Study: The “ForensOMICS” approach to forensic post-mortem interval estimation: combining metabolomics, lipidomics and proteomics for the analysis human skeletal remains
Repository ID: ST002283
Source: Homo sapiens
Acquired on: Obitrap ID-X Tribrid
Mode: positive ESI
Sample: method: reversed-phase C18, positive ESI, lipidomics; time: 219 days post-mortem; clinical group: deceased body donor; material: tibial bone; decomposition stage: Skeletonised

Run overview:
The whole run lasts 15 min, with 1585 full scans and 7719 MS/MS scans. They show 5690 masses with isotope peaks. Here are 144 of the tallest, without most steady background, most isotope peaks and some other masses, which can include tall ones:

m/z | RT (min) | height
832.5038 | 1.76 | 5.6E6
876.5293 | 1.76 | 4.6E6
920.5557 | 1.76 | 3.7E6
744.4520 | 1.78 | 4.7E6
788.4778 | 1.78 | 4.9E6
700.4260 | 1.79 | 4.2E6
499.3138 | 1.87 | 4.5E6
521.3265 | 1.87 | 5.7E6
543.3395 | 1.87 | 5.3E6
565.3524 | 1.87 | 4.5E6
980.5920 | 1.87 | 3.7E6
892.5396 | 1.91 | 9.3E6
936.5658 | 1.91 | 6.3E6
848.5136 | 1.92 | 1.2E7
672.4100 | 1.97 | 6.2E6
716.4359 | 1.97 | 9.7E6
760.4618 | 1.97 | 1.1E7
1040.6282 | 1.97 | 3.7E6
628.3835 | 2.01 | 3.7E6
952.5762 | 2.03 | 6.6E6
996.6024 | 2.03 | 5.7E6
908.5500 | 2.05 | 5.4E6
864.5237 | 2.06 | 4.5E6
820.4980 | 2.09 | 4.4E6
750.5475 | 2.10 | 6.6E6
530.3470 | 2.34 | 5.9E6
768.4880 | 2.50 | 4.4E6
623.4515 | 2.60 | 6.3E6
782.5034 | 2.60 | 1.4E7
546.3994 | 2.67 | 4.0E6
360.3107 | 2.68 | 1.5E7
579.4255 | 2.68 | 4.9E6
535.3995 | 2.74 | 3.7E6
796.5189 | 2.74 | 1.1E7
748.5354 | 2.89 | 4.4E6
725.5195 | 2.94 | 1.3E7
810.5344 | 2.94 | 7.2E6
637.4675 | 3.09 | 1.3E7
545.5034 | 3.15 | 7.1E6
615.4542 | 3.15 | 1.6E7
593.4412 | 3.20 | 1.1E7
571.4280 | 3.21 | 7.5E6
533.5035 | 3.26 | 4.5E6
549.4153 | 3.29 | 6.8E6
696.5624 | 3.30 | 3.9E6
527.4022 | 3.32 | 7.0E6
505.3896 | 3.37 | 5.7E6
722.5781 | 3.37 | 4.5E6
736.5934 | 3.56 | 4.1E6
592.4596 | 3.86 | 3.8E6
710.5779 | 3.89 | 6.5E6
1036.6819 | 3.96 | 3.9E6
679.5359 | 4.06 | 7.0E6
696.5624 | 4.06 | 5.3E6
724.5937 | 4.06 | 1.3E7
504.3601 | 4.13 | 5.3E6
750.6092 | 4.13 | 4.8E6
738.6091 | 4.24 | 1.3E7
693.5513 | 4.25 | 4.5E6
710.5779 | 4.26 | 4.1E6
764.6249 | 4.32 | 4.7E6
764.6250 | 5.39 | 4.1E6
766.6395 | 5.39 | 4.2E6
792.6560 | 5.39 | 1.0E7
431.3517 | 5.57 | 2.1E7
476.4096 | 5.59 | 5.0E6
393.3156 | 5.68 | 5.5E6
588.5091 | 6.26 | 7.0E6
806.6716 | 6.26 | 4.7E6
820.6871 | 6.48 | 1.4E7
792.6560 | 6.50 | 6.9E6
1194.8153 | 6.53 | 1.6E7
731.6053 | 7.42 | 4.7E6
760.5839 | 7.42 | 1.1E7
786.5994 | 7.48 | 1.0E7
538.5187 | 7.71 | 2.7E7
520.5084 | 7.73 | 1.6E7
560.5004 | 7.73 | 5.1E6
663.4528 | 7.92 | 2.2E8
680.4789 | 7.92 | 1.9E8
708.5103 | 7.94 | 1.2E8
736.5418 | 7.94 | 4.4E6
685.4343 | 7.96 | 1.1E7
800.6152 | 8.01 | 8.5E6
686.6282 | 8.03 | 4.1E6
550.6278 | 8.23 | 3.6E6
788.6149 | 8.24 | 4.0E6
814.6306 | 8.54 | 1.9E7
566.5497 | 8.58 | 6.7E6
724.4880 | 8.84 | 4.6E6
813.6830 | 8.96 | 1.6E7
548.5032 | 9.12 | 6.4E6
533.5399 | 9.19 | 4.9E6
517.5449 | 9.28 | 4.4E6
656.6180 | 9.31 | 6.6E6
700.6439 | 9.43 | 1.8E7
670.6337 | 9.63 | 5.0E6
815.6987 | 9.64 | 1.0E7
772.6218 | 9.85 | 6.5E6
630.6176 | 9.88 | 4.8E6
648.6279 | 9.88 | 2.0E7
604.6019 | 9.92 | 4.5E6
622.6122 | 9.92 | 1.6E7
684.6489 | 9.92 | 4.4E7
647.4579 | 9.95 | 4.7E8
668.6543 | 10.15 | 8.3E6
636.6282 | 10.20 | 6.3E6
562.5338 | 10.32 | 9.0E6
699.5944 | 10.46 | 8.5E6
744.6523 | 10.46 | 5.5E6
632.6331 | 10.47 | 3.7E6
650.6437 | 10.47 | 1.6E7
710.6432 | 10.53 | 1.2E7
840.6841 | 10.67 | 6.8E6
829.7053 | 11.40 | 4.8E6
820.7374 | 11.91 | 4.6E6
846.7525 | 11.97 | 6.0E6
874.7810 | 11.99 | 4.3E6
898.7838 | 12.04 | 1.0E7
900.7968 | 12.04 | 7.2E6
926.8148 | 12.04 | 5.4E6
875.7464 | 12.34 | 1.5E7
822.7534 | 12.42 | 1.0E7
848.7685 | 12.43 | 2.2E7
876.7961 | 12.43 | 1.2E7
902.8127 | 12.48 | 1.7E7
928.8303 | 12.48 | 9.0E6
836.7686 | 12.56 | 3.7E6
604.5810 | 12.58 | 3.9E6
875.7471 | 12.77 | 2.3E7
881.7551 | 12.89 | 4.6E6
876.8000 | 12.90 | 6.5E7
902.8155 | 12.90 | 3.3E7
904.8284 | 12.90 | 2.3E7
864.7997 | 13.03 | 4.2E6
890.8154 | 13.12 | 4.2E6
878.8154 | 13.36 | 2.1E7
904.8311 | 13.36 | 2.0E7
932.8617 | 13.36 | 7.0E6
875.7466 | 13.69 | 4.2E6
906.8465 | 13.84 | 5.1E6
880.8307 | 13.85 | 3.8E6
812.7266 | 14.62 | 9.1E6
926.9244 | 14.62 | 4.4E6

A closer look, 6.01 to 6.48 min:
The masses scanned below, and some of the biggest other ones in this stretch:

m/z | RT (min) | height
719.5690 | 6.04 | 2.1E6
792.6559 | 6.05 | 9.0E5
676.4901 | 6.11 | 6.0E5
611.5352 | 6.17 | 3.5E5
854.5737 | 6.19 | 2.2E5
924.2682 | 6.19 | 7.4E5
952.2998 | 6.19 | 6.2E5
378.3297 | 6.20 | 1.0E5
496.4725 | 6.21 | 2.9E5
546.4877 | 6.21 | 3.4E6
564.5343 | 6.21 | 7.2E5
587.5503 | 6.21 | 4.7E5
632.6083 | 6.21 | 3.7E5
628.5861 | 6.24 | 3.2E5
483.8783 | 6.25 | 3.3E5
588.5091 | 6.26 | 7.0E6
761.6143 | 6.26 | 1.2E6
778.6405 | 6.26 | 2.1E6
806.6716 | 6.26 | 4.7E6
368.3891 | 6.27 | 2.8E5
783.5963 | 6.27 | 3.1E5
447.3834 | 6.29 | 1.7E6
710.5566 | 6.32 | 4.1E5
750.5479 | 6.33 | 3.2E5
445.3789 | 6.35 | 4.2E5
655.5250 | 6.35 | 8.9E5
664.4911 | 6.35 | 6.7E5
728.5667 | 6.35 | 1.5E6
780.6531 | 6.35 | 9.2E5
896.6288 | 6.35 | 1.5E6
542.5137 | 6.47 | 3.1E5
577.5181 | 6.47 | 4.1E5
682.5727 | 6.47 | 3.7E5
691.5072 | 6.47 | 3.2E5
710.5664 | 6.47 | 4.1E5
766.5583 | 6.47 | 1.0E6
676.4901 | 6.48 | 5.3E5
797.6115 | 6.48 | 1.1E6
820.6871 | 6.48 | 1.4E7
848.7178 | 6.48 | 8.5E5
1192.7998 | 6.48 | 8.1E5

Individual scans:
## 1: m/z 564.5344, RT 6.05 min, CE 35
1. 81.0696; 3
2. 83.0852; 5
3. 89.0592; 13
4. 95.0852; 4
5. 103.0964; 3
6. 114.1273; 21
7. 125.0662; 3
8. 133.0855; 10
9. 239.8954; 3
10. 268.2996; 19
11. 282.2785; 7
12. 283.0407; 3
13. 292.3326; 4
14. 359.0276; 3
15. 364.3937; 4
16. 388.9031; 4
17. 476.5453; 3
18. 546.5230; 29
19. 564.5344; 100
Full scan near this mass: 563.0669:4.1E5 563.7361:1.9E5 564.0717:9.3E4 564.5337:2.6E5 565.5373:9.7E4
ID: The ion is C36H70NO3+.
Assigned peaks:
  m/z 564.5344 precursor
  m/z 546.5230 C36H68NO2+ loss of H2O
  m/z 364.3937 C25H50N+
  m/z 282.2785 C18H36NO+
  m/z 268.2996 C18H38N+
  m/z 114.1273 C7H16N+
  m/z 95.0852 C7H11+
  m/z 83.0852 C6H11+
  m/z 81.0696 C6H9+

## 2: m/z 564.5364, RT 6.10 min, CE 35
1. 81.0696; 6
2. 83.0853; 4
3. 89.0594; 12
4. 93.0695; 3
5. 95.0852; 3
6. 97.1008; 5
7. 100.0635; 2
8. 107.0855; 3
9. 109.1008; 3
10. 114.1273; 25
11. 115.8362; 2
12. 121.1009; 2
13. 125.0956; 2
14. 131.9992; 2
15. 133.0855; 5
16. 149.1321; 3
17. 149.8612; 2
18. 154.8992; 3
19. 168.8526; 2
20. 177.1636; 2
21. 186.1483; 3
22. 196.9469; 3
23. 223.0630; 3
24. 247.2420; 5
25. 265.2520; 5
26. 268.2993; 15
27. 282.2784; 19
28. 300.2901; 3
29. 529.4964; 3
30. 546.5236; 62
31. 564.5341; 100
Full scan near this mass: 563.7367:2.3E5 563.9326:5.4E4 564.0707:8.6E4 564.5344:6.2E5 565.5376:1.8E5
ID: The ion is C36H70NO3+.
Assigned peaks:
  m/z 564.5341 precursor
  m/z 546.5236 C36H68NO2+ loss of H2O
  m/z 529.4964 C36H65O2+ loss of H2O + NH3
  m/z 282.2784 C18H36NO+
  m/z 268.2993 C18H38N+
  m/z 265.2520 C18H33O+
  m/z 247.2420 C18H31+
  m/z 186.1483 C10H20NO2+
  m/z 149.1321 C11H17+
  m/z 114.1273 C7H16N+
  m/z 109.1008 C8H13+
  m/z 107.0855 C8H11+
  m/z 97.1008 C7H13+
  m/z 95.0852 C7H11+
  m/z 93.0695 C7H9+
  m/z 83.0853 C6H11+
  m/z 81.0696 C6H9+

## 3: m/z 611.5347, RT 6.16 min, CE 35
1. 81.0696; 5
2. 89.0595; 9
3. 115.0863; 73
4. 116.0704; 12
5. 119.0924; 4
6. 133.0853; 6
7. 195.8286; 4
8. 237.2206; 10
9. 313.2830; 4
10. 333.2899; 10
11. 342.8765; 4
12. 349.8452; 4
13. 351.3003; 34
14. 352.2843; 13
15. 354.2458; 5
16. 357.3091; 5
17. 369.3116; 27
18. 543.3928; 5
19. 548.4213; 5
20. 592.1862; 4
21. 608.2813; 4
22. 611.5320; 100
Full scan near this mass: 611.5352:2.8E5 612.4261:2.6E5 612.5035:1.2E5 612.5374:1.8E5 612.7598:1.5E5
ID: C36H71N2O5+; most likely C36H70N2O5 as [M+H]+. No structure assigned. Class: Carboxylic acids and derivatives.
Assigned peaks:
  m/z 611.5320 precursor
  m/z 357.3091 C20H41N2O3+
  m/z 352.2843 C21H38NO3+
  m/z 351.3003 C21H39N2O2+
  m/z 333.2899 C21H37N2O+
  m/z 313.2830 C18H37N2O2+
  m/z 237.2206 C16H29O+
  m/z 116.0704 C5H10NO2+
  m/z 115.0863 C5H11N2O+
  m/z 81.0696 C6H9+
Possible structures for C36H70N2O5 [M+H]+ (probability):
  CCCCCCCCCCCCCC(CC(=O)NC(CCCN)C(=O)O)OC(=O)CCCCCCCCCCCC(C)C (in silico), p=8%
  CCCCCCCCCCCCCCC(=O)OC(CCCCCCCCCCCCC)CC(=O)NC(CCCN)C(=O)O (in silico), p=3%
  CC(C)CCCCCCCCCCCC(=O)OC(CCCCCCCCCCC(C)C)CC(=O)NC(CCCN)C(=O)O (in silico), p=3%
  something else, p=86%

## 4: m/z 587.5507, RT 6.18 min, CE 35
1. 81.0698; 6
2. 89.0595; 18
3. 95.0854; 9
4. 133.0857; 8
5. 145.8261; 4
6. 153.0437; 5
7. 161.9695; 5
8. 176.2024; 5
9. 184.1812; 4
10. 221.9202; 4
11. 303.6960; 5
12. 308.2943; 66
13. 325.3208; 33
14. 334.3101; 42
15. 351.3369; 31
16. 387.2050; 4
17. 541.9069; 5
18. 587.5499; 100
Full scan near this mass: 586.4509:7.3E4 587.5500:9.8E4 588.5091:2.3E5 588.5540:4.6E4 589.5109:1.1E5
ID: C38H71N2O2+; most likely C38H70N2O2 as [M+H]+. No structure assigned.
Assigned peaks:
  m/z 587.5499 precursor
  m/z 351.3369 C22H43N2O+
  m/z 334.3101 C22H40NO+
  m/z 325.3208 C20H41N2O+
  m/z 308.2943 C20H38NO+
  m/z 95.0854 C7H11+
  m/z 81.0698 C6H9+
Possible structures for C38H70N2O2 [M+H]+ (probability):
  CCCCCC=CCC=CCCCCCCCC(=O)NCCCCNC(=O)CCCCCCCC=CCCCCCC (in silico), p=13%
  CCCCCC=CCC=CCCCCCCCC(=O)NCCNC(=O)CCCCCCCC=CCCCCCCCC, p=5%
  something else, p=82%

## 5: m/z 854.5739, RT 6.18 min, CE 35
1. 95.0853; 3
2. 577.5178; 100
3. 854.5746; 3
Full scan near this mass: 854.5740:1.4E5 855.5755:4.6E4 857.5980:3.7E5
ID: PI 34:1, C43H81O13P, [M+NH4]+; phosphatidylinositol by its class-specific fragments.
Assigned peaks:
  m/z 854.5746 precursor
  m/z 577.5178 C37H69O4+

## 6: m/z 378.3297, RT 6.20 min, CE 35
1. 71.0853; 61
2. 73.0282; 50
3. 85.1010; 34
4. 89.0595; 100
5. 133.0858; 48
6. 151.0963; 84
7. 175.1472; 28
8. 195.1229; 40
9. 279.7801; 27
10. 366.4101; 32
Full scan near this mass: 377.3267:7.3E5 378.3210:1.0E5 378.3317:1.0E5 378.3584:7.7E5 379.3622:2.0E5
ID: Tentative composition C21H45O5+. What was isolated is the M+1 isotope of that ion. The spectrum may be mixed.

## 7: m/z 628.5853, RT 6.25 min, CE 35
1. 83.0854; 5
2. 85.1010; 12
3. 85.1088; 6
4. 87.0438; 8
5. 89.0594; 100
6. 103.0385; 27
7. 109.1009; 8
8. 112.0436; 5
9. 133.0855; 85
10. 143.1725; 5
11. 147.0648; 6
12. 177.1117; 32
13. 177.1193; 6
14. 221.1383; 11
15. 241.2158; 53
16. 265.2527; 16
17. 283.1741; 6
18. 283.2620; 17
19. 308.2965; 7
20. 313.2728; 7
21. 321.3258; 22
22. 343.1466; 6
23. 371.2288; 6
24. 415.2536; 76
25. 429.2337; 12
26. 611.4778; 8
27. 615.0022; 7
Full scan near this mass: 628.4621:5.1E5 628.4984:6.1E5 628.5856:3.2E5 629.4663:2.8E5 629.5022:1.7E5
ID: Tentative composition C38H78NO5+. The spectrum may be mixed.
Assigned peaks:
  m/z 313.2728 C19H37O3+
  m/z 283.2620 C18H35O2+
  m/z 265.2527 C18H33O+
  m/z 241.2158 C15H29O2+
  m/z 147.0648 C6H11O4+
  m/z 109.1009 C8H13+
  m/z 103.0385 C4H7O3+
  m/z 87.0438 C4H7O2+
  m/z 85.1010 C6H13+
  m/z 83.0854 C6H11+

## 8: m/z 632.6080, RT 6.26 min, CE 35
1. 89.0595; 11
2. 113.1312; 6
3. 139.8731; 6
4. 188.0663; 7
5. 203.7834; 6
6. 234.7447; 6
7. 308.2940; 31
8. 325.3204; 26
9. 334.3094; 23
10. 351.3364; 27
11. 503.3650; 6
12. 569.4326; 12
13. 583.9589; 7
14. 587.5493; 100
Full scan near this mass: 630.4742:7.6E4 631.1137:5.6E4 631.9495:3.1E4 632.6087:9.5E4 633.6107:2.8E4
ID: Neutral losses: C2H7N to 587.5493. Low-mass fragments fit 89.0595 C4H9O2+. Formula candidates: C40H78N3O2+, score 0.34. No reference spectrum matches.

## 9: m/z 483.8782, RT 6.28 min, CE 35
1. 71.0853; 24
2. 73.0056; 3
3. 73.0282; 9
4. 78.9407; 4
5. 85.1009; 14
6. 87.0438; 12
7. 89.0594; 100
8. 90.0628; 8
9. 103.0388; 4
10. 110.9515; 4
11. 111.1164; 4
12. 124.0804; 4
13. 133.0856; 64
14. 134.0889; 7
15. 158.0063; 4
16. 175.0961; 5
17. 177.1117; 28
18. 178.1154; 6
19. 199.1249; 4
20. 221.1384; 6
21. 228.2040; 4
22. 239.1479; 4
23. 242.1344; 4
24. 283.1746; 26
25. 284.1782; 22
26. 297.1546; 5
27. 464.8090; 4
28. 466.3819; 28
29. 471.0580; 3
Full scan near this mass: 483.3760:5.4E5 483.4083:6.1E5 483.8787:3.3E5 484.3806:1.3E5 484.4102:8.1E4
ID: Low-mass fragments fit 89.0594 C4H9O2+, 87.0438 C4H7O2+, 85.1009 C6H13+, 73.0282 C3H5O2+, 71.0853 C5H11+. Commonly read as 89.0594 (polyethylene glycol unit), though other structures fit. No confident formula. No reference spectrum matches. The spectrum may be mixed.

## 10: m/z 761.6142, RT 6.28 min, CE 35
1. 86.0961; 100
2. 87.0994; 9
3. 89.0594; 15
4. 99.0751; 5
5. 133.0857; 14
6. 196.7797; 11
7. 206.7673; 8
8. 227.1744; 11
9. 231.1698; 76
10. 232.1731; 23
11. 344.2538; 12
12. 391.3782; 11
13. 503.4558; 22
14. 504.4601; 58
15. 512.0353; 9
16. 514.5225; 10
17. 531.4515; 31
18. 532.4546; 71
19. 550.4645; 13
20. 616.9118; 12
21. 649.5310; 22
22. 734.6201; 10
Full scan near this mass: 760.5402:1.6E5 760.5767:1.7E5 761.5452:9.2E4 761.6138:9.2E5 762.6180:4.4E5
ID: Tentative composition C44H81N4O6+. This ion alone may not settle the call.
Assigned peaks:
  m/z 532.4546 C30H62NO6+
  m/z 531.4515 C33H59N2O3+
  m/z 504.4601 C29H62NO5+
  m/z 503.4558 C32H59N2O2+
  m/z 391.3782 C24H47N4+
  m/z 344.2538 C17H34N3O4+
  m/z 231.1698 C11H23N2O3+
  m/z 227.1744 C12H23N2O2+
  m/z 86.0961 C5H12N+

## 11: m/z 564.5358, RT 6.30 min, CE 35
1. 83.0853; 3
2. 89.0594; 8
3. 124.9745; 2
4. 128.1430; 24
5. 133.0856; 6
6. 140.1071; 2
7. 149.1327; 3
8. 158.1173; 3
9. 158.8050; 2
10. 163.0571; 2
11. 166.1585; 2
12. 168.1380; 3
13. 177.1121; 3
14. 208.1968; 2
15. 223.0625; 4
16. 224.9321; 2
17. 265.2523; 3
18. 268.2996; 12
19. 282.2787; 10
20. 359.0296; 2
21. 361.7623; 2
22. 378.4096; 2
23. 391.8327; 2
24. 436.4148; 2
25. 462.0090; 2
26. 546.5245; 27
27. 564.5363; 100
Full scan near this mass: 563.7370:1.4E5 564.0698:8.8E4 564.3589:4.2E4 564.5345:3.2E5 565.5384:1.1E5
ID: Tentative composition C36H70NO3+.
Assigned peaks:
  m/z 564.5363 precursor
  m/z 546.5245 C36H68NO2+ loss of H2O
  m/z 436.4148 C28H54NO2+
  m/z 378.4096 C26H52N+
  m/z 282.2787 C18H36NO+
  m/z 268.2996 C18H38N+
  m/z 265.2523 C18H33O+
  m/z 168.1380 C10H18NO+
  m/z 166.1585 C11H20N+
  m/z 158.1173 C8H16NO2+
  m/z 149.1327 C11H17+
  m/z 140.1071 C8H14NO+
  m/z 128.1430 C8H18N+
  m/z 83.0853 C6H11+
Possible structures for C36H69NO3 [M+H]+ (probability):
  CCCCCCCCC=CCCCCCCCCNC(=O)CCCCCCCCCCCCCCCCC(=O)O (in silico), p=13%
  2-[2-(octadecylamino)-2-oxoethyl]hexadec-3-enoic acid, CCCCCCCCCCCCC=CC(CC(=O)NCCCCCCCCCCCCCCCCCC)C(=O)O, p=3%
  CCCCCCCCC=CCCCCCCCC(=O)NCCCCCCCCCCCCCCCCCC(=O)O (in silico), p=3%
  something else, p=81%

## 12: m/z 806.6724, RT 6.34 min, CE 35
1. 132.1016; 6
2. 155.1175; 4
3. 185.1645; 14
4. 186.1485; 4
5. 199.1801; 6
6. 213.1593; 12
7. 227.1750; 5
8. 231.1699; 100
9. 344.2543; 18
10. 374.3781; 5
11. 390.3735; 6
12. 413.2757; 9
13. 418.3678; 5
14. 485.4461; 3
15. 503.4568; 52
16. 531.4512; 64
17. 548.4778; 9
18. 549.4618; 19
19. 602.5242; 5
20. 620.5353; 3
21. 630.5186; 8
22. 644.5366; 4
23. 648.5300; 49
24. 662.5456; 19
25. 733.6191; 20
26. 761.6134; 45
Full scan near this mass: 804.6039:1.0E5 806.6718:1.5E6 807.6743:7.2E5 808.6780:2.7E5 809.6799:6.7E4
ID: Neutral losses: C2H7N to 761.6134. Low-mass fragments fit 132.1016 C6H14NO2+. No confident formula. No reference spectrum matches.

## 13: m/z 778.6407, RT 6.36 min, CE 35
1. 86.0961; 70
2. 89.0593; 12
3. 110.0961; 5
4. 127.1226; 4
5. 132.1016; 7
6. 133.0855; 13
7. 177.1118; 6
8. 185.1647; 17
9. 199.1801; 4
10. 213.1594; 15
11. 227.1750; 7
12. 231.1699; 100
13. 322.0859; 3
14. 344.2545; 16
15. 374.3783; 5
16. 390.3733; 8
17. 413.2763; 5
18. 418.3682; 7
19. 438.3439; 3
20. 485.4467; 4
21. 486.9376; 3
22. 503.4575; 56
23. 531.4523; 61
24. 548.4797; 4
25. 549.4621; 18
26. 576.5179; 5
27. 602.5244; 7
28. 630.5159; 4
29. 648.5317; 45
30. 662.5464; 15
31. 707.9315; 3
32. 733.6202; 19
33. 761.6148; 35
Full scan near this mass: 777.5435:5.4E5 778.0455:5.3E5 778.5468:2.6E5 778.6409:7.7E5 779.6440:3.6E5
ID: Elutes with scan 10, and together they fit one molecule, C44H80N4O6, as [M+H]+ there and [M+NH4]+ here. So this ion is probably C44H84N5O6+.
Assigned peaks:
  m/z 761.6148 C44H81N4O6+ loss of NH3
  m/z 733.6202 C43H81N4O5+ loss of CH3NO
  m/z 602.5244 C37H68N3O3+
  m/z 549.4621 C33H61N2O4+
  m/z 531.4523 C33H59N2O3+
  m/z 418.3682 C27H48NO2+
  m/z 374.3783 C26H48N+
  m/z 231.1699 C11H23N2O3+
  m/z 227.1750 C12H23N2O2+
  m/z 213.1594 C11H21N2O2+
  m/z 199.1801 C11H23N2O+
  m/z 185.1647 C10H21N2O+
  m/z 132.1016 C6H14NO2+
  m/z 127.1226 C7H15N2+
  m/z 110.0961 C7H12N+
  m/z 86.0961 C5H12N+

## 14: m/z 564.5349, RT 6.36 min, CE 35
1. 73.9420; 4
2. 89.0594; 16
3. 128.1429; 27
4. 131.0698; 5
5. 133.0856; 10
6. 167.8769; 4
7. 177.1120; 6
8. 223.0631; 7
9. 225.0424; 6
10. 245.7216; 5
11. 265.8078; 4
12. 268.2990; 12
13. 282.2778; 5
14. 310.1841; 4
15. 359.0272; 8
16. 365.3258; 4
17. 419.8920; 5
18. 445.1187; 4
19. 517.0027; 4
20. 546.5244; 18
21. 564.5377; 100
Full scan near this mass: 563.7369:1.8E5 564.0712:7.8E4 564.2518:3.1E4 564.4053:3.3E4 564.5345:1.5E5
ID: Neutral losses: H2O to 546.5244. Low-mass fragments fit 131.0698 C6H11O3+, 128.1429 C8H18N+, 89.0594 C4H9O2+. Commonly read as 89.0594 (polyethylene glycol unit), though other structures fit. No confident formula. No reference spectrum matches.

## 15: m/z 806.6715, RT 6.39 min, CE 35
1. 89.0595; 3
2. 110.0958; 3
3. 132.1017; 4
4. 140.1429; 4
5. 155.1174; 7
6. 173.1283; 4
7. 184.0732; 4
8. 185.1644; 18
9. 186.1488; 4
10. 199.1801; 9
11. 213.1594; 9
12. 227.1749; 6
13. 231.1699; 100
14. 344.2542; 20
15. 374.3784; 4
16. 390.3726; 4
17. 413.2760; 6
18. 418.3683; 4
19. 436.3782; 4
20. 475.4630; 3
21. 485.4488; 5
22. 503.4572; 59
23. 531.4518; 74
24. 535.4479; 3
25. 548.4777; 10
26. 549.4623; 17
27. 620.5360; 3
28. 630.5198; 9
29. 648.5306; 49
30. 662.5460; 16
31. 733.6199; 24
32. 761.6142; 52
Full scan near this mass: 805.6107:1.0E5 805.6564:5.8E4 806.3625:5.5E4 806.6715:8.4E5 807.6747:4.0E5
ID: Neutral losses: C2H7N to 761.6142. Low-mass fragments fit 155.1174 C8H15N2O+. No confident formula. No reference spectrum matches.

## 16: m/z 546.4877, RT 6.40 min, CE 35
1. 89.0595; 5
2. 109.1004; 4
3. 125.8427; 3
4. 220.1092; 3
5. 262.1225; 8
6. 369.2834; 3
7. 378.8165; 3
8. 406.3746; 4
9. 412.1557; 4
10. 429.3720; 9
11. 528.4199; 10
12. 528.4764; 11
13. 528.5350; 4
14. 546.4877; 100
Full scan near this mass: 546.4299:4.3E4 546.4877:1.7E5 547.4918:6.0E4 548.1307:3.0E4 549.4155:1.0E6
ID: Tentative composition C35H64NO3+. This scan alone may not settle the call.

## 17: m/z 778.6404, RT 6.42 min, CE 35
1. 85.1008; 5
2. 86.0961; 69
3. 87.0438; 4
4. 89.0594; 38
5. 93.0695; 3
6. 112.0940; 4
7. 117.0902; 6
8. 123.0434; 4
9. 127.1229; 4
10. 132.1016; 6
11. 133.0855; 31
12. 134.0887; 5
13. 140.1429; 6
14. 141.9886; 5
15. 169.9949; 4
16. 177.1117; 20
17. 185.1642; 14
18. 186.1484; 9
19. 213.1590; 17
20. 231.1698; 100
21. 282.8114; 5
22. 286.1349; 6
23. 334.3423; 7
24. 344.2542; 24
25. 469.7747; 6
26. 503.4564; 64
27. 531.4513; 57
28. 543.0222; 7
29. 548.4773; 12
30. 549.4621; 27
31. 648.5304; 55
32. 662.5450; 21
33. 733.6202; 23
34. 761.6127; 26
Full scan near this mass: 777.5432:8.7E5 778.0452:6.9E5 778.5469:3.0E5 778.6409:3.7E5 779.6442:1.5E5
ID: Elutes with scan 10, and the two masses fit one molecule, C44H80N4O6, as [M+H]+ there and [M+NH4]+ here. So this ion is probably C44H84N5O6+.
Assigned peaks:
  m/z 761.6127 C44H81N4O6+ loss of NH3
  m/z 733.6202 C43H81N4O5+ loss of CH3NO
  m/z 662.5450 C39H72N3O5+
  m/z 549.4621 C33H61N2O4+
  m/z 548.4773 C33H62N3O3+
  m/z 531.4513 C33H59N2O3+
  m/z 503.4564 C32H59N2O2+
  m/z 344.2542 C17H34N3O4+
  m/z 231.1698 C11H23N2O3+
  m/z 213.1590 C11H21N2O2+
  m/z 186.1484 C10H20NO2+
  m/z 185.1642 C10H21N2O+
  m/z 141.9886 C3N3O4+
  m/z 140.1429 C9H18N+
  m/z 132.1016 C6H14NO2+
  m/z 127.1229 C7H15N2+
  m/z 117.0902 C6H13O2+
  m/z 86.0961 C5H12N+
  m/z 85.1008 C6H13+

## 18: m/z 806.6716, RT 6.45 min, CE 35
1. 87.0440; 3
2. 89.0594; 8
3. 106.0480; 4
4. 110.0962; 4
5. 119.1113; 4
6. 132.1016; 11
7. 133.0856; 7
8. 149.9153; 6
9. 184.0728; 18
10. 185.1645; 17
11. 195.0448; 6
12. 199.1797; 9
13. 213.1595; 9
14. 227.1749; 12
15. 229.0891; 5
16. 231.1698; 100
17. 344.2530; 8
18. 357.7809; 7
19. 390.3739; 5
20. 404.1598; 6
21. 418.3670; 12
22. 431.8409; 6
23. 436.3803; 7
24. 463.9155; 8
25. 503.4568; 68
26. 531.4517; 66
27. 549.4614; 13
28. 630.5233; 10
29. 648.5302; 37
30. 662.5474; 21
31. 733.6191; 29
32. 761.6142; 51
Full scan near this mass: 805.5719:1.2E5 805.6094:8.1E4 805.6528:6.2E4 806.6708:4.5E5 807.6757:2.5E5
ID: Neutral losses: C2H7N to 761.6142. Low-mass fragments fit 132.1016 C6H14NO2+, 89.0594 C4H9O2+. No confident formula. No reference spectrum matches.

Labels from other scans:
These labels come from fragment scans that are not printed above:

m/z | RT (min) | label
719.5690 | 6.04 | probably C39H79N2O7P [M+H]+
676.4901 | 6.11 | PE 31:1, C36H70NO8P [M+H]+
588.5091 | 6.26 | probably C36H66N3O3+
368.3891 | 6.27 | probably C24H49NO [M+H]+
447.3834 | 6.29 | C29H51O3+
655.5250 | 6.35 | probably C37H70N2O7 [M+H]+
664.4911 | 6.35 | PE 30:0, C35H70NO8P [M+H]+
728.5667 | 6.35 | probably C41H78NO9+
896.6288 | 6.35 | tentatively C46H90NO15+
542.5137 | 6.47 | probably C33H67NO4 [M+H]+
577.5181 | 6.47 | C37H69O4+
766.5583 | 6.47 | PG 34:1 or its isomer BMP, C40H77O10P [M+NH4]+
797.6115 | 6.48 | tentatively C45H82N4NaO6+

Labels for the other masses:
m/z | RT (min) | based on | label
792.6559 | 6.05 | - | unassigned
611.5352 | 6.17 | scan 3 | probably C36H70N2O5 [M+H]+
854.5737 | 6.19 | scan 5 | PI 34:1, C43H81O13P [M+NH4]+
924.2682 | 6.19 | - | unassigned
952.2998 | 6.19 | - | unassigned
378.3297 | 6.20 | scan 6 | perhaps an isotope peak of C21H45O5+
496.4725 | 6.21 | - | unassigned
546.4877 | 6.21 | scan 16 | tentatively C35H64NO3+
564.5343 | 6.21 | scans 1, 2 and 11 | C36H70NO3+
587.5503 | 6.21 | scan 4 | probably C38H70N2O2 [M+H]+
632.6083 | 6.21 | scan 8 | unassigned
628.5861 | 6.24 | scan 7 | tentatively C38H78NO5+ (the spectrum may be mixed)
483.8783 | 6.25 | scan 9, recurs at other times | unassigned (perhaps background, or a peak's tail)
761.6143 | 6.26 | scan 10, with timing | probably [M+H]+ of the molecule that gives 778.6405 (tentatively C44H80N4O6)
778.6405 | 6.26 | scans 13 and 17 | tentatively C44H84N5O6+ (the spectrum may be mixed), which with 761.6143 and 783.5963 fits [M+NH4]+ of C44H80N4O6
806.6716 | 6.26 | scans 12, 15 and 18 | unassigned
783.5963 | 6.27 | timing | probably [M+Na]+ of the molecule that gives 778.6405 (tentatively C44H80N4O6)
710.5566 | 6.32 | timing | probably [M+H-H2O]+ of the molecule that gives 728.5667 (C41H77NO9)
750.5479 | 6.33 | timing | probably [M+Na]+ of the molecule that gives 728.5667 (C41H77NO9)
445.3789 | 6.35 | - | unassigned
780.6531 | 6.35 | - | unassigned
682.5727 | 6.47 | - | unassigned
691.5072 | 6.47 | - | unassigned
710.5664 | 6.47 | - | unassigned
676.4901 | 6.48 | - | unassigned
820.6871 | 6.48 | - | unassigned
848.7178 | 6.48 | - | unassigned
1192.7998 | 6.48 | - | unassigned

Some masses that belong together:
- At 6.26 min, 3 masses probably come from one molecule, C44H80N4O6: 778.6405 [M+NH4]+, 761.6143 [M+H]+ and 783.5963 [M+Na]+.
- At 6.35 min, 3 masses probably come from one molecule, C41H77NO9: 728.5667 [M+H]+, 750.5479 [M+Na]+ and 710.5566 [M+H-H2O]+.